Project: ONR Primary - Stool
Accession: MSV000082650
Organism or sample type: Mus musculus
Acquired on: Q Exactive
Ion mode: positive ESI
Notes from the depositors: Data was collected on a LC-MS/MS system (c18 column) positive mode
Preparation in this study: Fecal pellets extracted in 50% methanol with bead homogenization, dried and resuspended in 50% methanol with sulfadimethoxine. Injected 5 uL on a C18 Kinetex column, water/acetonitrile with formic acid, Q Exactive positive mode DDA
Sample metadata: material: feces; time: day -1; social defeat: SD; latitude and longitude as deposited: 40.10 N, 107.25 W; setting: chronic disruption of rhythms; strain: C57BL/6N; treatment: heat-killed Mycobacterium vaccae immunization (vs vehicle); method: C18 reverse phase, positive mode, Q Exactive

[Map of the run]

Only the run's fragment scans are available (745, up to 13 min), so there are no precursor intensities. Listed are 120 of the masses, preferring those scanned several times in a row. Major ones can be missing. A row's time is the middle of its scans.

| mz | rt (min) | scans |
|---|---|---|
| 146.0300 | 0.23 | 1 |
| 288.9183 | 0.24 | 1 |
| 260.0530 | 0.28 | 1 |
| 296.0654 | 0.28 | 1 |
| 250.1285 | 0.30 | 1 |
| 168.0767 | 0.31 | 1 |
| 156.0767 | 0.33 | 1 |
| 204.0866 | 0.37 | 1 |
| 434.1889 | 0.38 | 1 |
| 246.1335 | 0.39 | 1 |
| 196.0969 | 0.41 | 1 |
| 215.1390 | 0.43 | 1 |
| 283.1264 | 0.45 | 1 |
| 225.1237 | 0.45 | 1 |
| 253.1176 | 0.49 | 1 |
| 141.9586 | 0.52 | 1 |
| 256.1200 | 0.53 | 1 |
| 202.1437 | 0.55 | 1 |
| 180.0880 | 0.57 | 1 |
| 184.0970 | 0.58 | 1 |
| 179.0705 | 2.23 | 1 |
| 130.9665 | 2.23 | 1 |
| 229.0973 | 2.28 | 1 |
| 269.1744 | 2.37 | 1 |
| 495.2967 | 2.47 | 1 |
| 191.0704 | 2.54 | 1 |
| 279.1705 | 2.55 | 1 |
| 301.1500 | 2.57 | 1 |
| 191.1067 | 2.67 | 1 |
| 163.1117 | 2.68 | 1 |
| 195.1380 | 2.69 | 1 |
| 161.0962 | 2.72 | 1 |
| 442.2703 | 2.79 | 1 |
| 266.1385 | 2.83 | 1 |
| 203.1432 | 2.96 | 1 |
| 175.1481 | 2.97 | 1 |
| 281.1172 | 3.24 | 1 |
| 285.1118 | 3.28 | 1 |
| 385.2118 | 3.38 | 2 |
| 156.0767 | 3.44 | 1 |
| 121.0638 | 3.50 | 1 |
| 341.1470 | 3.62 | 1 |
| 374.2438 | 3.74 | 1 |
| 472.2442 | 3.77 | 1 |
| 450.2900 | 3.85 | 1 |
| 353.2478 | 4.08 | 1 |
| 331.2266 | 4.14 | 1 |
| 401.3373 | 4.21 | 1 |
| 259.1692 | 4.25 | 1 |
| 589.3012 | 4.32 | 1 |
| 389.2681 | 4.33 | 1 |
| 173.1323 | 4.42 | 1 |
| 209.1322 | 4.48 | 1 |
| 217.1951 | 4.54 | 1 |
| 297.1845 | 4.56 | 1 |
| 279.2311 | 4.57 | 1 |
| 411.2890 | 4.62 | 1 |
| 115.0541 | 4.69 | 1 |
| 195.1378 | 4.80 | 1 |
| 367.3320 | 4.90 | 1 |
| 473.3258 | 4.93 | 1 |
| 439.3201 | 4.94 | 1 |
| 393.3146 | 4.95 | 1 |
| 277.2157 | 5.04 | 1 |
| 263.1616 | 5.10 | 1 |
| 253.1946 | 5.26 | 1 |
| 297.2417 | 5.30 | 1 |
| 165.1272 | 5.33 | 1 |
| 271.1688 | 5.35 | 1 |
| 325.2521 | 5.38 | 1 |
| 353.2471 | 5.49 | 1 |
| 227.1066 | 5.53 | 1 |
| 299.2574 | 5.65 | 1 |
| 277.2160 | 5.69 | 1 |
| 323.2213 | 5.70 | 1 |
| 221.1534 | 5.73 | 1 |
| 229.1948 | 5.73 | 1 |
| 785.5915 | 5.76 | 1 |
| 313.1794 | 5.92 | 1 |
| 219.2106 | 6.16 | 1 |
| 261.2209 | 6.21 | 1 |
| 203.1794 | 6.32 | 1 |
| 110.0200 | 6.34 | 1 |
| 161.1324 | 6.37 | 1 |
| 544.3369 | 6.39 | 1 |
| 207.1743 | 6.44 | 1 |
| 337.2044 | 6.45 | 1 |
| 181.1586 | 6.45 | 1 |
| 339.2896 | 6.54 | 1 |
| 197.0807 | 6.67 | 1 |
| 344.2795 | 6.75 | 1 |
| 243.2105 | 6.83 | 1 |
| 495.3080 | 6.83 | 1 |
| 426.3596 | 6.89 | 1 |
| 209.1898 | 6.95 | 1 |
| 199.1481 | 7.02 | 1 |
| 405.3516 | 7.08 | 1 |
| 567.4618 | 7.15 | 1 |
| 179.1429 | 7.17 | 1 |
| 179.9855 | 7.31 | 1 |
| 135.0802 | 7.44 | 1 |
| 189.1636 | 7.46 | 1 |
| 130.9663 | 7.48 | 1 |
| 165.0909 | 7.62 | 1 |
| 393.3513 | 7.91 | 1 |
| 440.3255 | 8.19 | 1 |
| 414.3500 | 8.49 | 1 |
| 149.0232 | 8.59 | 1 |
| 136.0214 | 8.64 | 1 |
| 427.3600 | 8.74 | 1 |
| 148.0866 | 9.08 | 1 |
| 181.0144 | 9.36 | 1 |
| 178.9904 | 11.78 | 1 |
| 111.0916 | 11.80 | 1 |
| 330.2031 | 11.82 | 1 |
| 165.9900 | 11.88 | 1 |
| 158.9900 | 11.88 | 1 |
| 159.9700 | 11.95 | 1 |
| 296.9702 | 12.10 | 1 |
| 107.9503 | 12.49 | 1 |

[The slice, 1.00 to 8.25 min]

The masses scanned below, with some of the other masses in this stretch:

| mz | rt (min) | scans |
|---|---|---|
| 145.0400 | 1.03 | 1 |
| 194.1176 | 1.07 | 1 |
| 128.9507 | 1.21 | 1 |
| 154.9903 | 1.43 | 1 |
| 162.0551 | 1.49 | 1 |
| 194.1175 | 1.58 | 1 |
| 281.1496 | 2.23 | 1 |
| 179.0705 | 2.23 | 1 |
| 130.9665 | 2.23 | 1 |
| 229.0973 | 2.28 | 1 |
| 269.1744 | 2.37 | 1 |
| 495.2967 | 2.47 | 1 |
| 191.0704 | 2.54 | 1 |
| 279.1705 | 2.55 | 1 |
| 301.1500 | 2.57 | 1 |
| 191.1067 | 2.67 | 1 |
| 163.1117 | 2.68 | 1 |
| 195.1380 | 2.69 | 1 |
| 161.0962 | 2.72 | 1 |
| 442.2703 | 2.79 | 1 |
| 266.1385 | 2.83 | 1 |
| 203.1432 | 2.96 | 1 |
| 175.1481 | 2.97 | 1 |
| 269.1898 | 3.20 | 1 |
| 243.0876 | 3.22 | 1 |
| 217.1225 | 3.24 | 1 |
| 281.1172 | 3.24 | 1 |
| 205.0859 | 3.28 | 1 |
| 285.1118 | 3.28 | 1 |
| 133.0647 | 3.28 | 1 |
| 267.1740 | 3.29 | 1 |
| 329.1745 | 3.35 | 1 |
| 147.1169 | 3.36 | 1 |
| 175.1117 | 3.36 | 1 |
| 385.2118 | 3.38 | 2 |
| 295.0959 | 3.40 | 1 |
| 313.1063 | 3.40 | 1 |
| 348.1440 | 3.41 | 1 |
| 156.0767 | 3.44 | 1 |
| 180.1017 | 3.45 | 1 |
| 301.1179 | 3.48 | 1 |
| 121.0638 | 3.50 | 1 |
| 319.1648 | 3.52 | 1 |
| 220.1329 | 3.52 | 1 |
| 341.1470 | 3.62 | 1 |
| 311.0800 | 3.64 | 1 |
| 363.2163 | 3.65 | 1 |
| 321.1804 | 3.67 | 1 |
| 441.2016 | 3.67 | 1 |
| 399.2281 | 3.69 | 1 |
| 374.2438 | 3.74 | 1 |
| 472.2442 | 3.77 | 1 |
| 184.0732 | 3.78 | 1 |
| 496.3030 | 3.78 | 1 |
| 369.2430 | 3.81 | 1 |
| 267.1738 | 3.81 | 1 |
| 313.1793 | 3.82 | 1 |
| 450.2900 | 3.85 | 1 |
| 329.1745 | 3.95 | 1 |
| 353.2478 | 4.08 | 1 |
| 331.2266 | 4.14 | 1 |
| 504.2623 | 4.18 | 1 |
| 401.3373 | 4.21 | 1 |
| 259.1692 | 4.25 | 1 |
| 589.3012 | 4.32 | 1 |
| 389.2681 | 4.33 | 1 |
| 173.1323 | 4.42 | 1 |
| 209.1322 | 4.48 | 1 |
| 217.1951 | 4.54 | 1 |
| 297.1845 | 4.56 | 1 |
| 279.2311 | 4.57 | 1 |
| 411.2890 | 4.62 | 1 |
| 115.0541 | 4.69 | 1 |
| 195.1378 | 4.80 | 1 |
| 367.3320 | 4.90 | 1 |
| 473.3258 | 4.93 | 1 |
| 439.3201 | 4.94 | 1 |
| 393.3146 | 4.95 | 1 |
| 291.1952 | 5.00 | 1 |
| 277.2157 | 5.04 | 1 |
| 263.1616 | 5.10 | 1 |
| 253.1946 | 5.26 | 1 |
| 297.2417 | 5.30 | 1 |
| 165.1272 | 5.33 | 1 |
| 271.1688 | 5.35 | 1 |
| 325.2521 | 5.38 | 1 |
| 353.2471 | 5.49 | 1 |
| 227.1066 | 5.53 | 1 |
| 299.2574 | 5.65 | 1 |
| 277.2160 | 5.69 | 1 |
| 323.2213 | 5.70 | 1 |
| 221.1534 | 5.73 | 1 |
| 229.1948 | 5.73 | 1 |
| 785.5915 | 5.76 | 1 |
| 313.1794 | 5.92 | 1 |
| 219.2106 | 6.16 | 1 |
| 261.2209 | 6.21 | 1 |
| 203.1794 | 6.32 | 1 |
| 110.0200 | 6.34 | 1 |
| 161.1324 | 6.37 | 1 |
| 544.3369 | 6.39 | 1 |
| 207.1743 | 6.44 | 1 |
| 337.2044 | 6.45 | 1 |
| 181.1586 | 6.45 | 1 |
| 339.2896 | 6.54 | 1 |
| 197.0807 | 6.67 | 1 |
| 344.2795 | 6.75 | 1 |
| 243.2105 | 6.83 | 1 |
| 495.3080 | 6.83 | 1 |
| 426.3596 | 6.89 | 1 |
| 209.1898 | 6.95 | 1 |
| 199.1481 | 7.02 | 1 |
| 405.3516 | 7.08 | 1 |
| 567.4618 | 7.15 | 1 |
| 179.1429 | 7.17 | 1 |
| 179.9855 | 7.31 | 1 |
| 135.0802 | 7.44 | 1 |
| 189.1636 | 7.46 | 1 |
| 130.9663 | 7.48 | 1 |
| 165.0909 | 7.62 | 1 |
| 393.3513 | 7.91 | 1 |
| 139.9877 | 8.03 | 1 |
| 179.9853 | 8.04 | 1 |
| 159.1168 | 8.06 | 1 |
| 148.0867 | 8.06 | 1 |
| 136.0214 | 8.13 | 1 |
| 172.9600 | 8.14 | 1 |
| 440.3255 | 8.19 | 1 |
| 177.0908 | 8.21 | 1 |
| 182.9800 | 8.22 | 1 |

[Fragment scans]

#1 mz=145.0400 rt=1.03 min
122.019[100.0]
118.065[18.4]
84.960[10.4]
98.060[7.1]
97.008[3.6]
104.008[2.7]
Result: No confident match or formula.

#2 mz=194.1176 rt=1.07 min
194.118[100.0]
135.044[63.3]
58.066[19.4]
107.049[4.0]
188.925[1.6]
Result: Tentatively (4-carboxyphenyl)methyl-trimethylazanium, C[N+](C)(C)Cc1ccc(C(=O)O)cc1 (C11H16NO2, [M]+). Estimated probability 0.58.
Possible structures for C11H16NO2 [M]+ (probability):
- (4-carboxyphenyl)methyl-trimethylazanium, C[N+](C)(C)Cc1ccc(C(=O)O)cc1 (58%)
- (3-carboxyphenyl)methyl-trimethylazanium, C[N+](C)(C)Cc1cccc(C(=O)O)c1 (6%)
- something else (36%)
Fragment ions:
- m/z 58.066 C3H8N+
- m/z 107.049 C7H7O+
- m/z 135.044 C8H7O2+
- m/z 194.118 C11H16NO2+ (precursor)

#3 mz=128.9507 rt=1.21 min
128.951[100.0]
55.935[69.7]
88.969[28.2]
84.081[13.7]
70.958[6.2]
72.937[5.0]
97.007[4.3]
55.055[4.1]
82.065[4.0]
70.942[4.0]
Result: Reads as inorganic or metal-containing ion. Estimated probability 0.80.

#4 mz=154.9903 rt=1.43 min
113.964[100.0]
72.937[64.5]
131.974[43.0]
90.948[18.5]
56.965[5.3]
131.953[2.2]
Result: Reads as inorganic or metal-containing ion. Estimated probability 0.80.

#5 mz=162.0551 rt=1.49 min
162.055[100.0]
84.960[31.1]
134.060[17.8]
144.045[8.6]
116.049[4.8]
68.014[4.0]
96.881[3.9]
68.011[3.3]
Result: C9H8NO2+; most likely C9H7NO2 as [M+H]+. No structure assigned.

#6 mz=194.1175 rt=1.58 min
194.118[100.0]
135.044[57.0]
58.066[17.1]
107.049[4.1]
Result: Tentatively (4-carboxyphenyl)methyl-trimethylazanium, C[N+](C)(C)Cc1ccc(C(=O)O)cc1 (C11H16NO2, [M]+). Estimated probability 0.58.
Possible structures for C11H16NO2 [M]+ (probability):
- (4-carboxyphenyl)methyl-trimethylazanium, C[N+](C)(C)Cc1ccc(C(=O)O)cc1 (58%)
- (3-carboxyphenyl)methyl-trimethylazanium, C[N+](C)(C)Cc1cccc(C(=O)O)c1 (6%)
- something else (36%)
Fragment ions:
- m/z 58.066 C3H8N+
- m/z 107.049 C7H7O+
- m/z 135.044 C8H7O2+
- m/z 194.118 C11H16NO2+ (precursor)

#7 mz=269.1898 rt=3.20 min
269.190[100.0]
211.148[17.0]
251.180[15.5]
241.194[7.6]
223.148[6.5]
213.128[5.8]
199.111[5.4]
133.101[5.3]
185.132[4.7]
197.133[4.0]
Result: Composition C19H25O+; not identified further. Estimated probability 1.00.
Fragment ions:
- m/z 133.101 C10H13+
- m/z 185.132 C14H17+
- m/z 197.133 C15H17+
- m/z 199.111 C14H15O+
- m/z 211.148 C16H19+
- m/z 213.128 C15H17O+
- m/z 223.148 C17H19+
- m/z 251.180 C19H23+
- m/z 269.190 C19H25O+ (precursor)

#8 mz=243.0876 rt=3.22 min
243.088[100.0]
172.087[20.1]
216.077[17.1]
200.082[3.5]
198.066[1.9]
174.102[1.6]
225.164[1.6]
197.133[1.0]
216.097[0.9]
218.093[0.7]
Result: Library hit: lumichrome; C12H10N4O2; [M+H]+; Cc1cc2nc3nc(O)nc(O)c3nc2cc1C.
Fragment ions:
- m/z 172.087 C10H10N3+
- m/z 198.066 C11H8N3O+
- m/z 200.082 C11H10N3O+
- m/z 216.077 C11H10N3O2+
- m/z 243.088 C12H11N4O2+ (precursor)

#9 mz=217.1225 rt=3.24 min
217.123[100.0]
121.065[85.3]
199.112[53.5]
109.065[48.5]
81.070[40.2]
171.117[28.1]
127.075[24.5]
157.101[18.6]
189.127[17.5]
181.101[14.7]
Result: Composition C14H17O2+; not identified further. Estimated probability 0.99.
Fragment ions:
- m/z 81.070 C6H9+
- m/z 109.065 C7H9O+
- m/z 121.065 C8H9O+
- m/z 127.075 C7H11O2+
- m/z 157.101 C12H13+
- m/z 171.117 C13H15+
- m/z 181.101 C14H13+
- m/z 189.127 C13H17O+
- m/z 199.112 C14H15O+
- m/z 217.123 C14H17O2+ (precursor)

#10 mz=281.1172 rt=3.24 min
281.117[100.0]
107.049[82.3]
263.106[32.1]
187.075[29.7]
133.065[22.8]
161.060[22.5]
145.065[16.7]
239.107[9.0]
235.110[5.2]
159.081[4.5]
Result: Composition C18H17O3+; not identified further. Estimated probability 1.00.
Fragment ions:
- m/z 107.049 C7H7O+
- m/z 133.065 C9H9O+
- m/z 145.065 C10H9O+
- m/z 159.081 C11H11O+
- m/z 161.060 C10H9O2+
- m/z 187.075 C12H11O2+
- m/z 239.107 C16H15O2+
- m/z 263.106 C18H15O2+
- m/z 281.117 C18H17O3+ (precursor)

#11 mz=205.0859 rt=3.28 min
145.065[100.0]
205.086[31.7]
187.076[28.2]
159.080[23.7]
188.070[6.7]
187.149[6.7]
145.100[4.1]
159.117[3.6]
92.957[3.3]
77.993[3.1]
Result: Composition C12H13O3+; not identified further. Estimated probability 1.00.
Possible structures for C12H12O3 [M+H]+ (probability):
- 3-(3-oxo-1,2-dihydroinden-5-yl)propanoic acid, O=C(O)CCc1ccc2c(c1)C(=O)CC2 (4%)
- 2-(6-methyl-3-oxo-1,2-dihydroinden-1-yl)acetic acid, Cc1ccc2c(c1)C(CC(=O)O)CC2=O (4%)
- 2-(5-methyl-3-oxo-1,2-dihydroinden-1-yl)acetic acid, Cc1ccc2c(c1)C(=O)CC2CC(=O)O (3%)
- something else (89%)
Fragment ions:
- m/z 145.065 C10H9O+
- m/z 159.080 C11H11O+
- m/z 187.076 C12H11O2+
- m/z 205.086 C12H13O3+ (precursor)

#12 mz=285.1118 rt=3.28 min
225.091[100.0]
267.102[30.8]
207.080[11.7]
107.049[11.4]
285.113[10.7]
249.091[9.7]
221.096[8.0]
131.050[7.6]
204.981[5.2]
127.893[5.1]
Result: C17H17O4+; most likely C17H16O4 as [M+H]+. No structure assigned. Estimated probability 0.93.
Fragment ions:
- m/z 107.049 C7H7O+
- m/z 131.050 C9H7O+
- m/z 207.080 C15H11O+
- m/z 221.096 C16H13O+
- m/z 225.091 C15H13O2+
- m/z 249.091 C17H13O2+
- m/z 267.102 C17H15O3+
- m/z 285.113 C17H17O4+ (precursor)

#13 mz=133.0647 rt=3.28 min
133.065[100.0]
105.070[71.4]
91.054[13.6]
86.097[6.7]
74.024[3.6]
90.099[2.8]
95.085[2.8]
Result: Composition C9H9O+; not identified further. Estimated probability 1.00.
Fragment ions:
- m/z 91.054 C7H7+
- m/z 105.070 C8H9+
- m/z 133.065 C9H9O+ (precursor)

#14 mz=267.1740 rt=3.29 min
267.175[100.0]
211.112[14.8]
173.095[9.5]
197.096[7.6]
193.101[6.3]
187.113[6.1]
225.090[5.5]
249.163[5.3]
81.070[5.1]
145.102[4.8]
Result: Composition C19H23O+; not identified further. Estimated probability 0.99. Class: Prenol lipids.
Possible structures for C19H24O2 [M+H-H2O]+ (probability):
- Methyltrienolone, CC1(O)CCC2C3CCC4=CC(=O)CCC4=C3C=CC21C (35%)
- C=C1CCCC2(C)c3ccc(C(C)(C)O)cc3C(=O)CC12 (in silico) (4%)
- C=CC1(C)C=CC2=C(C1)C(=O)C=C1C(C)(C)CCCC12O (in silico) (3%)
- something else (58%)
Fragment ions:
- m/z 81.070 C6H9+
- m/z 145.102 C11H13+
- m/z 173.095 C12H13O+
- m/z 187.113 C13H15O+
- m/z 193.101 C15H13+
- m/z 197.096 C14H13O+
- m/z 211.112 C15H15O+
- m/z 249.163 C19H21+
- m/z 267.175 C19H23O+ (precursor)

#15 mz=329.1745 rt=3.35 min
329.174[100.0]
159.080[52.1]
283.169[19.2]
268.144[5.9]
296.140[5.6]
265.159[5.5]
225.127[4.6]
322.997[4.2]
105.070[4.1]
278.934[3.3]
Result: Composition C20H25O4+; not identified further. Estimated probability 1.00.
Fragment ions:
- m/z 105.070 C8H9+
- m/z 159.080 C11H11O+
- m/z 225.127 C16H17O+
- m/z 265.159 C19H21O+
- m/z 283.169 C19H23O2+
- m/z 296.140 C19H20O3+•
- m/z 329.174 C20H25O4+ (precursor)

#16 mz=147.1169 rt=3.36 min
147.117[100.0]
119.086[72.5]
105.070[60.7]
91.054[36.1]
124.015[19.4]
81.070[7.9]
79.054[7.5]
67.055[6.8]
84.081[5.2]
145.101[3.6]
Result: Composition C11H15+; not identified further. Estimated probability 1.00.
Fragment ions:
- m/z 67.055 C5H7+
- m/z 79.054 C6H7+
- m/z 81.070 C6H9+
- m/z 91.054 C7H7+
- m/z 105.070 C8H9+
- m/z 119.086 C9H11+
- m/z 147.117 C11H15+ (precursor)

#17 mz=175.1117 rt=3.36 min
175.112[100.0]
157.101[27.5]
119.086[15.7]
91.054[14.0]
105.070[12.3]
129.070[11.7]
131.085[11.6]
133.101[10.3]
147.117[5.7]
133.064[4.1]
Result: Composition C12H15O+; not identified further. Estimated probability 1.00.
Fragment ions:
- m/z 91.054 C7H7+
- m/z 105.070 C8H9+
- m/z 119.086 C9H11+
- m/z 129.070 C10H9+
- m/z 131.085 C10H11+
- m/z 133.064 C9H9O+
- m/z 133.101 C10H13+
- m/z 147.117 C11H15+
- m/z 157.101 C12H13+
- m/z 175.112 C12H15O+ (precursor)

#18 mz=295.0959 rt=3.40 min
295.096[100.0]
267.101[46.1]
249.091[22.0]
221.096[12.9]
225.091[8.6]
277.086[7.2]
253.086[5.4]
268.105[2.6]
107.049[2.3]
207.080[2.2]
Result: Composition C18H15O4+; not identified further. Estimated probability 1.00.
Fragment ions:
- m/z 107.049 C7H7O+
- m/z 207.080 C15H11O+
- m/z 221.096 C16H13O+
- m/z 225.091 C15H13O2+
- m/z 249.091 C17H13O2+
- m/z 253.086 C16H13O3+
- m/z 267.101 C17H15O3+
- m/z 277.086 C18H13O3+
- m/z 295.096 C18H15O4+ (precursor)

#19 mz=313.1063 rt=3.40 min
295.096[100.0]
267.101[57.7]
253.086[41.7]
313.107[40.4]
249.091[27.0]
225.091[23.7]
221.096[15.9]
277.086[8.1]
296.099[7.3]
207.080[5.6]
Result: C18H17O5+; most likely C18H16O5 as [M+H]+. No structure assigned. Estimated probability 0.90.
Fragment ions:
- m/z 207.080 C15H11O+
- m/z 221.096 C16H13O+
- m/z 225.091 C15H13O2+
- m/z 249.091 C17H13O2+
- m/z 253.086 C16H13O3+
- m/z 267.101 C17H15O3+
- m/z 277.086 C18H13O3+
- m/z 295.096 C18H15O4+
- m/z 313.107 C18H17O5+ (precursor)

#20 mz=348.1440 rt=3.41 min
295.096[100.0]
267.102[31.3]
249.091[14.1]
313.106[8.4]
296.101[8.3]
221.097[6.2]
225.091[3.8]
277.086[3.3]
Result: Composition C18H22NO6+; not identified further. Estimated probability 0.99.
Fragment ions:
- m/z 221.097 C16H13O+
- m/z 249.091 C17H13O2+
- m/z 267.102 C17H15O3+
- m/z 295.096 C18H15O4+
- m/z 313.106 C18H17O5+

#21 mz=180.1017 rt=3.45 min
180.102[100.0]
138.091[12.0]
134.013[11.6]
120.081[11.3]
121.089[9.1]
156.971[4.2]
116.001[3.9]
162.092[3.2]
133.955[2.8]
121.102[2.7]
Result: Composition C10H14NO2+; not identified further. Estimated probability 0.99.
Fragment ions:
- m/z 120.081 C8H10N+
- m/z 121.089 C8H11N+•
- m/z 121.102 C9H13+
- m/z 138.091 C8H12NO+
- m/z 162.092 C10H12NO+
- m/z 180.102 C10H14NO2+ (precursor)

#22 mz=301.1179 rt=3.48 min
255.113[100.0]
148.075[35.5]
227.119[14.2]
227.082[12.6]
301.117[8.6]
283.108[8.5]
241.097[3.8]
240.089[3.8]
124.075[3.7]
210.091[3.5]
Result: C16H17N2O4+; most likely C16H16N2O4 as [M+H]+. No structure assigned. Estimated probability 0.88.
Fragment ions:
- m/z 148.075 C9H10NO+
- m/z 227.082 C13H11N2O2+
- m/z 227.119 C14H15N2O+
- m/z 255.113 C15H15N2O2+
- m/z 283.108 C16H15N2O3+
- m/z 301.117 C16H17N2O4+ (precursor)

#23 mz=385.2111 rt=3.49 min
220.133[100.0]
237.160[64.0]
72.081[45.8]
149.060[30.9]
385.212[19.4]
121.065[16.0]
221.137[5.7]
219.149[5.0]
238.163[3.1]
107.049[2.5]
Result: Composition C22H29N2O4+; not identified further. Estimated probability 1.00.
Fragment ions:
- m/z 72.081 C4H10N+
- m/z 121.065 C8H9O+
- m/z 149.060 C9H9O2+
- m/z 219.149 C13H19N2O+
- m/z 220.133 C13H18NO2+
- m/z 237.160 C13H21N2O2+
- m/z 385.212 C22H29N2O4+ (precursor)

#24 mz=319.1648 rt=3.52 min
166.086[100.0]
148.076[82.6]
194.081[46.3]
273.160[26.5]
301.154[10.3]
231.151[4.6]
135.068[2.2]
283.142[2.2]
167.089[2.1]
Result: C17H23N2O4+; most likely C17H22N2O4 as [M+H]+. No structure assigned. Estimated probability 0.95.
Fragment ions:
- m/z 148.076 C9H10NO+
- m/z 166.086 C9H12NO2+
- m/z 194.081 C10H12NO3+
- m/z 273.160 C16H21N2O2+
- m/z 301.154 C17H21N2O3+

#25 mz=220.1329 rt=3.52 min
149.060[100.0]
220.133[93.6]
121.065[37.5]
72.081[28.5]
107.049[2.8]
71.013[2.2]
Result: Composition C13H18NO2+; not identified further. Estimated probability 1.00.
Fragment ions:
- m/z 72.081 C4H10N+
- m/z 121.065 C8H9O+
- m/z 149.060 C9H9O2+
- m/z 220.133 C13H18NO2+ (precursor)

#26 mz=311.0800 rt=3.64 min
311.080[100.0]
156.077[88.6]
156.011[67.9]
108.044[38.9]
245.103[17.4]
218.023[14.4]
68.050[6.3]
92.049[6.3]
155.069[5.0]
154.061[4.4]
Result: Level 2: Sulfadimethoxine | C12H14N4O4S | [M+H]+ | COc1cc(NS(=O)(=O)c2ccc(N)cc2)nc(OC)n1.
Fragment ions:
- m/z 92.049 C6H6N+ (*c1ccc(N)cc1)
- m/z 108.044 C6H6NO+
- m/z 154.061 C6H8N3O2+ (*Nc1cc(OC)nc(OC)n1)
- m/z 156.011 C6H6NO2S+ (*S(=O)(=O)c1ccc(N)cc1)
- m/z 156.077 C6H10N3O2+ (*Nc1cc(OC)nc(OC)n1)
- m/z 218.023 C6H8N3O4S+ (*S(=O)(=O)Nc1cc(OC)nc(OC)n1)
- m/z 245.103 C12H13N4O2+
- m/z 311.080 C12H15N4O4S+ (precursor)

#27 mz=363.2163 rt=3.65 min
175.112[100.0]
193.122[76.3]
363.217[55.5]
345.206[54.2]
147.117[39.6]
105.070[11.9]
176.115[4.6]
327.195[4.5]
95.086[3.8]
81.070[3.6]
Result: Composition C21H31O5+; not identified further. Estimated probability 1.00.
Possible structures for C21H30O5 [M+H]+ (probability):
- Poststerone, CC(=O)C1CCC2(O)C3=CC(=O)C4CC(O)C(O)CC4(C)C3CCC12C (12%)
- Chaetopenoid D, CCC(C=CC=CC(=O)OC1C=CC2=CC(O)C(O)CC2(C)C1C)CO (11%)
- something else (77%)
Fragment ions:
- m/z 105.070 C8H9+
- m/z 147.117 C11H15+
- m/z 175.112 C12H15O+
- m/z 193.122 C12H17O2+
- m/z 327.195 C21H27O3+
- m/z 345.206 C21H29O4+
- m/z 363.217 C21H31O5+ (precursor)

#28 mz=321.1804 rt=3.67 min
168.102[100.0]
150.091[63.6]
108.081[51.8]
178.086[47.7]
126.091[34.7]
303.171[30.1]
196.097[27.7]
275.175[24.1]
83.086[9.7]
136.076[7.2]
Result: C17H25N2O4+; most likely C17H24N2O4 as [M+H]+. No structure assigned. Estimated probability 0.91.
Fragment ions:
- m/z 83.086 C6H11+
- m/z 108.081 C7H10N+
- m/z 126.091 C7H12NO+
- m/z 136.076 C8H10NO+
- m/z 150.091 C9H12NO+
- m/z 168.102 C9H14NO2+
- m/z 178.086 C10H12NO2+
- m/z 196.097 C10H14NO3+
- m/z 275.175 C16H23N2O2+
- m/z 303.171 C17H23N2O3+

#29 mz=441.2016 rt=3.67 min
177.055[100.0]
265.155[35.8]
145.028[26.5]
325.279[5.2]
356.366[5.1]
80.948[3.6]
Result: Diferuloyl putrescine, COc1cc(C=CC(=O)NCCCCNC(=O)C=Cc2ccc(O)c(OC)c2)ccc1O; C24H28N2O6, [M+H]+. No standard was run. Estimated probability 0.93. Class: Cinnamic acids and derivatives.
Possible structures for C24H28N2O6 [M+H]+ (probability):
- Diferuloyl putrescine, COc1cc(C=CC(=O)NCCCCNC(=O)C=Cc2ccc(O)c(OC)c2)ccc1O (93%)
- something else (7%)
Fragment ions:
- m/z 145.028 C9H5O2+
- m/z 177.055 C10H9O3+ feruloyl acylium
- m/z 265.155 C14H21N2O3+ (*NCCCCNC(=O)C=Cc1ccc(O)c(OC)c1)

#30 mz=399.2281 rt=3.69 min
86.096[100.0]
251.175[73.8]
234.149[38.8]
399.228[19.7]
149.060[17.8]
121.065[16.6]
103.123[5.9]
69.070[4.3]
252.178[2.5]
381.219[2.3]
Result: C23H31N2O4+; most likely C23H30N2O4 as [M+H]+. No structure assigned. Estimated probability 0.99.
Fragment ions:
- m/z 69.070 C5H9+
- m/z 86.096 C5H12N+
- m/z 103.123 C5H15N2+
- m/z 121.065 C8H9O+
- m/z 149.060 C9H9O2+
- m/z 234.149 C14H20NO2+
- m/z 251.175 C14H23N2O2+
- m/z 399.228 C23H31N2O4+ (precursor)

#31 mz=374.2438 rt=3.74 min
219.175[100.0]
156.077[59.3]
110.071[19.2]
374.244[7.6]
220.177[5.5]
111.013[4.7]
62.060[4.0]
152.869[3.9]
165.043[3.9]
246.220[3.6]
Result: C21H32N3O3+; most likely C21H31N3O3 as [M+H]+. No structure assigned. Estimated probability 0.98. Class: Carboxylic acids and derivatives.
Possible structures for C21H31N3O3 [M+H]+ (probability):
- CC(C)(C)c1cc(CNC(Cc2cnc[nH]2)C(=O)O)cc(C(C)(C)C)c1O (in silico) (20%)
- something else (80%)
Fragment ions:
- m/z 62.060 C2H8NO+
- m/z 110.071 C5H8N3+
- m/z 156.077 C6H10N3O2+
- m/z 219.175 C15H23O+
- m/z 374.244 C21H32N3O3+ (precursor)

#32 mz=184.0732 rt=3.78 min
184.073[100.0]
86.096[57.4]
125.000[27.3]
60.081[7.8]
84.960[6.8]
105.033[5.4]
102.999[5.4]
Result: Composition C5H15NO4P+; not identified further. May be an in-source fragment. Estimated probability 1.00.
Fragment ions:
- m/z 60.081 C3H10N+
- m/z 86.096 C5H12N+
- m/z 125.000 C2H6O4P+
- m/z 184.073 C5H15NO4P+ (precursor)

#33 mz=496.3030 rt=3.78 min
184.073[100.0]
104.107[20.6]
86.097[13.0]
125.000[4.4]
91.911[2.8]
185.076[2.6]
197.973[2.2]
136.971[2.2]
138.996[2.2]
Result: [M+H]+ of PC 15:0, C23H46NO8P. Estimated probability 0.93.
Fragment ions:
- m/z 86.097 C5H12N+
- m/z 104.107 C5H14NO+
- m/z 125.000 C2H6O4P+
- m/z 184.073 C5H15NO4P+

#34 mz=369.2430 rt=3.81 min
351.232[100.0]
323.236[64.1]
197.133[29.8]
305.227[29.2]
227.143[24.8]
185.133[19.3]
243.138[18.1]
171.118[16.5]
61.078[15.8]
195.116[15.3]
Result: Composition C24H33O3+; not identified further. Estimated probability 0.99.
Fragment ions:
- m/z 171.118 C13H15+
- m/z 185.133 C14H17+
- m/z 195.116 C15H15+
- m/z 197.133 C15H17+
- m/z 227.143 C16H19O+
- m/z 243.138 C16H19O2+
- m/z 305.227 C23H29+
- m/z 323.236 C23H31O+
- m/z 351.232 C24H31O2+

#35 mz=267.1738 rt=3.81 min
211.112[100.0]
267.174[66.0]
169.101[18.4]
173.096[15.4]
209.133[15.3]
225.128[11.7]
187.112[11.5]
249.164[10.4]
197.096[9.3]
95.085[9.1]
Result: Composition C19H23O+; not identified further. Estimated probability 0.99.
Fragment ions:
- m/z 95.085 C7H11+
- m/z 169.101 C13H13+
- m/z 173.096 C12H13O+
- m/z 187.112 C13H15O+
- m/z 197.096 C14H13O+
- m/z 209.133 C16H17+
- m/z 211.112 C15H15O+
- m/z 225.128 C16H17O+
- m/z 249.164 C19H21+
- m/z 267.174 C19H23O+ (precursor)

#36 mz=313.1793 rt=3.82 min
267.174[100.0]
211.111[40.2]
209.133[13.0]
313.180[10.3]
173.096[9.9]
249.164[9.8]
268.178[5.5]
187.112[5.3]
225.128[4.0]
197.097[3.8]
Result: Composition C20H25O3+; not identified further. Estimated probability 1.00.
Fragment ions:
- m/z 173.096 C12H13O+
- m/z 187.112 C13H15O+
- m/z 209.133 C16H17+
- m/z 211.111 C15H15O+
- m/z 249.164 C19H21+
- m/z 267.174 C19H23O+
- m/z 313.180 C20H25O3+ (precursor)

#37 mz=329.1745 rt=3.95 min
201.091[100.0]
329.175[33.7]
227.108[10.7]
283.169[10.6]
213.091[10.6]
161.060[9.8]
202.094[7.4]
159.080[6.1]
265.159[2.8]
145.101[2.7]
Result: Level 3: related to the [M+H]+ ion of 1,4a-dimethyl-9-oxo-7-propan-2-yl-3,4,10,10a-tetrahydro-2H-phenanthrene-1-carboxylic acid, CC(C)c1ccc2c(c1)C(=O)CC1C(C)(C(=O)O)CCCC21C, with +O -H2 (+13.9793 Da). So [M+H]+ of C20H24O4. Reads as CH2 oxidized to a carbonyl. The link is tentative.
Fragment ions:
- m/z 161.060 C10H9O2+
- m/z 201.091 C13H13O2+
- m/z 213.091 C14H13O2+
- m/z 227.108 C15H15O2+
- m/z 265.159 C19H21O+
- m/z 283.169 C19H23O2+
- m/z 329.175 C20H25O4+ (precursor)

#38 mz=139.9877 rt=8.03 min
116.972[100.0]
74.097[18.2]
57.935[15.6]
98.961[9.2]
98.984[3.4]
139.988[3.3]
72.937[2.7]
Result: Reads as inorganic or metal-containing ion. Estimated probability 0.80.

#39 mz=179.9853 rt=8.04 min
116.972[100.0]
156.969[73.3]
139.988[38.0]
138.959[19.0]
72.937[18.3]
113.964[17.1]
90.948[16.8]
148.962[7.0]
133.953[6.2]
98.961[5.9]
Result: Reads as iron adduct ion (FeC5H6N3O+). Estimated probability 0.97.

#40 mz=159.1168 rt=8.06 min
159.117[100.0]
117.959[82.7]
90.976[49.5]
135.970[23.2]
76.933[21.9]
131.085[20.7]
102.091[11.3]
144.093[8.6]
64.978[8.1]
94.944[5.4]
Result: Composition C12H15+; not identified further. This scan alone may not settle the call. Some main peaks are unassigned, so the spectrum may be mixed.

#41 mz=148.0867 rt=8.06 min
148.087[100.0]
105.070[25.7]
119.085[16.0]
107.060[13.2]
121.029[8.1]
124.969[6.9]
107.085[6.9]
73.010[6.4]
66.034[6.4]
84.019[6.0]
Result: Ion formula probably C8H10N3+.

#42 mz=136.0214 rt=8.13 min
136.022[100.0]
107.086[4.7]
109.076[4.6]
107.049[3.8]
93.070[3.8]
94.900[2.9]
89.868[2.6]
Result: Reads as inorganic or metal-containing ion. This scan alone may not settle the call. Estimated probability 0.74.

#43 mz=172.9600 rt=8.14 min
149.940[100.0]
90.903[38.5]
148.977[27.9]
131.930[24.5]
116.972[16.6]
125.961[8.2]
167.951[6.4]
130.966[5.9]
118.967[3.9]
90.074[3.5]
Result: Reads as inorganic or metal-containing ion. Estimated probability 0.80.

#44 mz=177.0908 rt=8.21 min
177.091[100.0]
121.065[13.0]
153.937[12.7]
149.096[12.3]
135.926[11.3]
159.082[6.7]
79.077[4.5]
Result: Composition C11H13O2+; not identified further.

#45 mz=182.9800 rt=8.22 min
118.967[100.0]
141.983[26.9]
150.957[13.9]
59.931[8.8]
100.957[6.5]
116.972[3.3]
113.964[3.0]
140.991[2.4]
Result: Reads as inorganic or metal-containing ion. Estimated probability 0.80.

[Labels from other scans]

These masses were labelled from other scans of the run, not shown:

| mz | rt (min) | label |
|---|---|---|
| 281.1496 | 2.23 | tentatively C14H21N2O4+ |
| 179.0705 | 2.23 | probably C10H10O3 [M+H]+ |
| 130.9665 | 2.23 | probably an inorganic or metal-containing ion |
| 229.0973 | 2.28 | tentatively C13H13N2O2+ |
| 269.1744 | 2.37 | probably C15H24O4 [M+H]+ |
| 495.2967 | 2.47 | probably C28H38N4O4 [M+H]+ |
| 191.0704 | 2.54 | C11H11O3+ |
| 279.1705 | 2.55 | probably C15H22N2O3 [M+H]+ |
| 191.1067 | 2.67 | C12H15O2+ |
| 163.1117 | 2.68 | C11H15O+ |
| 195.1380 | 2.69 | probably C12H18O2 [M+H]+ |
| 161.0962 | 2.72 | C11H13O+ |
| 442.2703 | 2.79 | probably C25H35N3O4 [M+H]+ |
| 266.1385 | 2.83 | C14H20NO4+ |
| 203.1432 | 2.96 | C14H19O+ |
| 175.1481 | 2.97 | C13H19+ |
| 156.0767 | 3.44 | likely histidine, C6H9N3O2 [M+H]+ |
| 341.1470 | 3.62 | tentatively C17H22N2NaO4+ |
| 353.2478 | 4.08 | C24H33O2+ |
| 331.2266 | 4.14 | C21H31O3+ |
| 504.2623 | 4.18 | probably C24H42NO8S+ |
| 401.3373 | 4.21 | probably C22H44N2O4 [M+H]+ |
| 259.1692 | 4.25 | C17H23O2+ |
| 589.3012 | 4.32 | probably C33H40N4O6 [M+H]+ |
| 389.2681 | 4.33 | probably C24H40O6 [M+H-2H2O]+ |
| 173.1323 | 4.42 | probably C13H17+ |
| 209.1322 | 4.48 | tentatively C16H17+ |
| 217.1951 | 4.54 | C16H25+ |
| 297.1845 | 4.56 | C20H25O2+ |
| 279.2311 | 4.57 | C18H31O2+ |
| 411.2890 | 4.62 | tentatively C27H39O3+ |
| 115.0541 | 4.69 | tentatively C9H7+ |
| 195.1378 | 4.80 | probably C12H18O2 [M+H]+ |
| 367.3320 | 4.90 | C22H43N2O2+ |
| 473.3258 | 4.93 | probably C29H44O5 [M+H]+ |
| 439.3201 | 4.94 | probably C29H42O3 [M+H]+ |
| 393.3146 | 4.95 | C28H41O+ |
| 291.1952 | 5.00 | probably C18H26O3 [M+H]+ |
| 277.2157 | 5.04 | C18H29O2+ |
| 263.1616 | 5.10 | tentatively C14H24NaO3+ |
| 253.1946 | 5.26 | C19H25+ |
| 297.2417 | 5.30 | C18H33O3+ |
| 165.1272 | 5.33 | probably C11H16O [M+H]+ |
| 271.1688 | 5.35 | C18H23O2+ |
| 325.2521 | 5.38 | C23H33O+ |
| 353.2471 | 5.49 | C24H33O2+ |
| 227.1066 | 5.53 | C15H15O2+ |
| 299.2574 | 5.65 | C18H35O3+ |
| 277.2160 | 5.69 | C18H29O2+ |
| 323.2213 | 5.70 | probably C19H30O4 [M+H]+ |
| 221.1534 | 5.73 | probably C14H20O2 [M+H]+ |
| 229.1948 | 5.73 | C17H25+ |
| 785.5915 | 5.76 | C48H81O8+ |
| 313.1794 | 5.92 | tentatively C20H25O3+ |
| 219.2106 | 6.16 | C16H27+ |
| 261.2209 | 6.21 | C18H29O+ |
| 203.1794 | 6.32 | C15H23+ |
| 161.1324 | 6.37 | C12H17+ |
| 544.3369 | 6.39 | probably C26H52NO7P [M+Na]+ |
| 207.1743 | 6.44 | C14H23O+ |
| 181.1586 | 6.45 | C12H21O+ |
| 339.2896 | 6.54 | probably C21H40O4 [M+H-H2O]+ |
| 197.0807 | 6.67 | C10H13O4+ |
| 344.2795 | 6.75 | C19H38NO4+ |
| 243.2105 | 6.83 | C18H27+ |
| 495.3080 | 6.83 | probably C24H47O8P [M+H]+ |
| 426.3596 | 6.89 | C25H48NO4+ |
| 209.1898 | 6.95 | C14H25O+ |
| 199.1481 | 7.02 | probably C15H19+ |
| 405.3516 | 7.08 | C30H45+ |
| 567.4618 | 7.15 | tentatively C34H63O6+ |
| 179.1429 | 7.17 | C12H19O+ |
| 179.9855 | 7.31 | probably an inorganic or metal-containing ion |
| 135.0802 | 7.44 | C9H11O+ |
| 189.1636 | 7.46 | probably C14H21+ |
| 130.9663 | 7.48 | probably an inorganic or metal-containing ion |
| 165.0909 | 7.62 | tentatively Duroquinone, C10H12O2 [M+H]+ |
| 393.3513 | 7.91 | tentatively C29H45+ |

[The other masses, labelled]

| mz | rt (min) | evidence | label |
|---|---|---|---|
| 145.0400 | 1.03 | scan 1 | unknown |
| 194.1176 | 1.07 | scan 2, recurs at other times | tentatively (4-carboxyphenyl)methyl-trimethylazanium, C11H16NO2 [M]+, usually a lab contaminant (perhaps background, or a peak's tail) |
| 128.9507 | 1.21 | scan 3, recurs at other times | probably an inorganic or metal-containing ion (perhaps background, or a peak's tail) |
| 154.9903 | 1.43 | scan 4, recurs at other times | probably an inorganic or metal-containing ion (perhaps background, or a peak's tail) |
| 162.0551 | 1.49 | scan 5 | probably C9H7NO2 [M+H]+ |
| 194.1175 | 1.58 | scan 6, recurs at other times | tentatively (4-carboxyphenyl)methyl-trimethylazanium, C11H16NO2 [M]+, usually a lab contaminant (perhaps background, or a peak's tail) |
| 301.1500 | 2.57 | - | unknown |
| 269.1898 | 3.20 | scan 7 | C19H25O+ |
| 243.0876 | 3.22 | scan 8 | putatively lumichrome, C12H10N4O2 [M+H]+ |
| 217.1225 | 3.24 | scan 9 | C14H17O2+ |
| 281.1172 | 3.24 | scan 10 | C18H17O3+ |
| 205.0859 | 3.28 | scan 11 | C12H13O3+ |
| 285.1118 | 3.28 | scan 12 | probably C17H16O4 [M+H]+ |
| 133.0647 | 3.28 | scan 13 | C9H9O+ |
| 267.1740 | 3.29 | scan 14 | C19H23O+ |
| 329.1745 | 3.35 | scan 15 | C20H25O4+ |
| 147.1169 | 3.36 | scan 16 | C11H15+ |
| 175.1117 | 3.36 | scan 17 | C12H15O+ |
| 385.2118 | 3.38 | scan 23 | C22H29N2O4+ |
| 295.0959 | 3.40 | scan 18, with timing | probably [M+H-H2O]+ of the molecule that gives 313.1063 (C18H16O5) |
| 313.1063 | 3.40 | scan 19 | probably C18H16O5 [M+H]+ |
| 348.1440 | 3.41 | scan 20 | C18H22NO6+ |
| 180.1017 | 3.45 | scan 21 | C10H14NO2+ |
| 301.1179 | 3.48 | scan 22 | probably C16H16N2O4 [M+H]+ |
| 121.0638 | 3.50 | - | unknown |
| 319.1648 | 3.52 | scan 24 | probably C17H22N2O4 [M+H]+ |
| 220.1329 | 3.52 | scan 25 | C13H18NO2+ |
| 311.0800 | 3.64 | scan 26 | putatively Sulfadimethoxine, C12H14N4O4S [M+H]+, often an added standard |
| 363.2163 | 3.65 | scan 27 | C21H31O5+ |
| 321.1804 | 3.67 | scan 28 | probably C17H24N2O4 [M+H]+ |
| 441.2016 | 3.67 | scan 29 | Diferuloyl putrescine, C24H28N2O6 [M+H]+ |
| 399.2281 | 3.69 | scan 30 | probably C23H30N2O4 [M+H]+ |
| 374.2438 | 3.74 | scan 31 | probably C21H31N3O3 [M+H]+ |
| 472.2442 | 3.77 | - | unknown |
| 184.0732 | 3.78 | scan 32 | C5H15NO4P+ |
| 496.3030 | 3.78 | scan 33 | PC 15:0, C23H46NO8P [M+H]+ |
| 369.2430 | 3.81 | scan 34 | C24H33O3+ |
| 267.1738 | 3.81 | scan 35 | C19H23O+ |
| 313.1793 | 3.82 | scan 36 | C20H25O3+ |
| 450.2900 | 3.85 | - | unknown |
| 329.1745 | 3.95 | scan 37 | probably C20H24O4 [M+H]+ |
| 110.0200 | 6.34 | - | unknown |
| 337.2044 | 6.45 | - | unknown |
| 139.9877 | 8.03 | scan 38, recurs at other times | probably an inorganic or metal-containing ion (perhaps background, or a peak's tail) |
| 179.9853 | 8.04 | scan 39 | probably an iron adduct ion |
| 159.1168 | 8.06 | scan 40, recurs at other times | probably C12H15+ (the spectrum may be mixed) (perhaps background, or a peak's tail) |
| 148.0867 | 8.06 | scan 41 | tentatively C8H10N3+ |
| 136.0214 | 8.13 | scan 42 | probably an inorganic or metal-containing ion |
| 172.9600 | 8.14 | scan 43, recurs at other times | probably an inorganic or metal-containing ion (perhaps background, or a peak's tail) |
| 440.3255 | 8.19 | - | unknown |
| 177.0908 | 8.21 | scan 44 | probably C11H13O2+ |
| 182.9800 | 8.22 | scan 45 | probably an inorganic or metal-containing ion |

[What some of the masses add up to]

- At 3.40 min, 2 masses probably come from one molecule, C18H16O5: 313.1063 [M+H]+ and 295.0959 [M+H-H2O]+.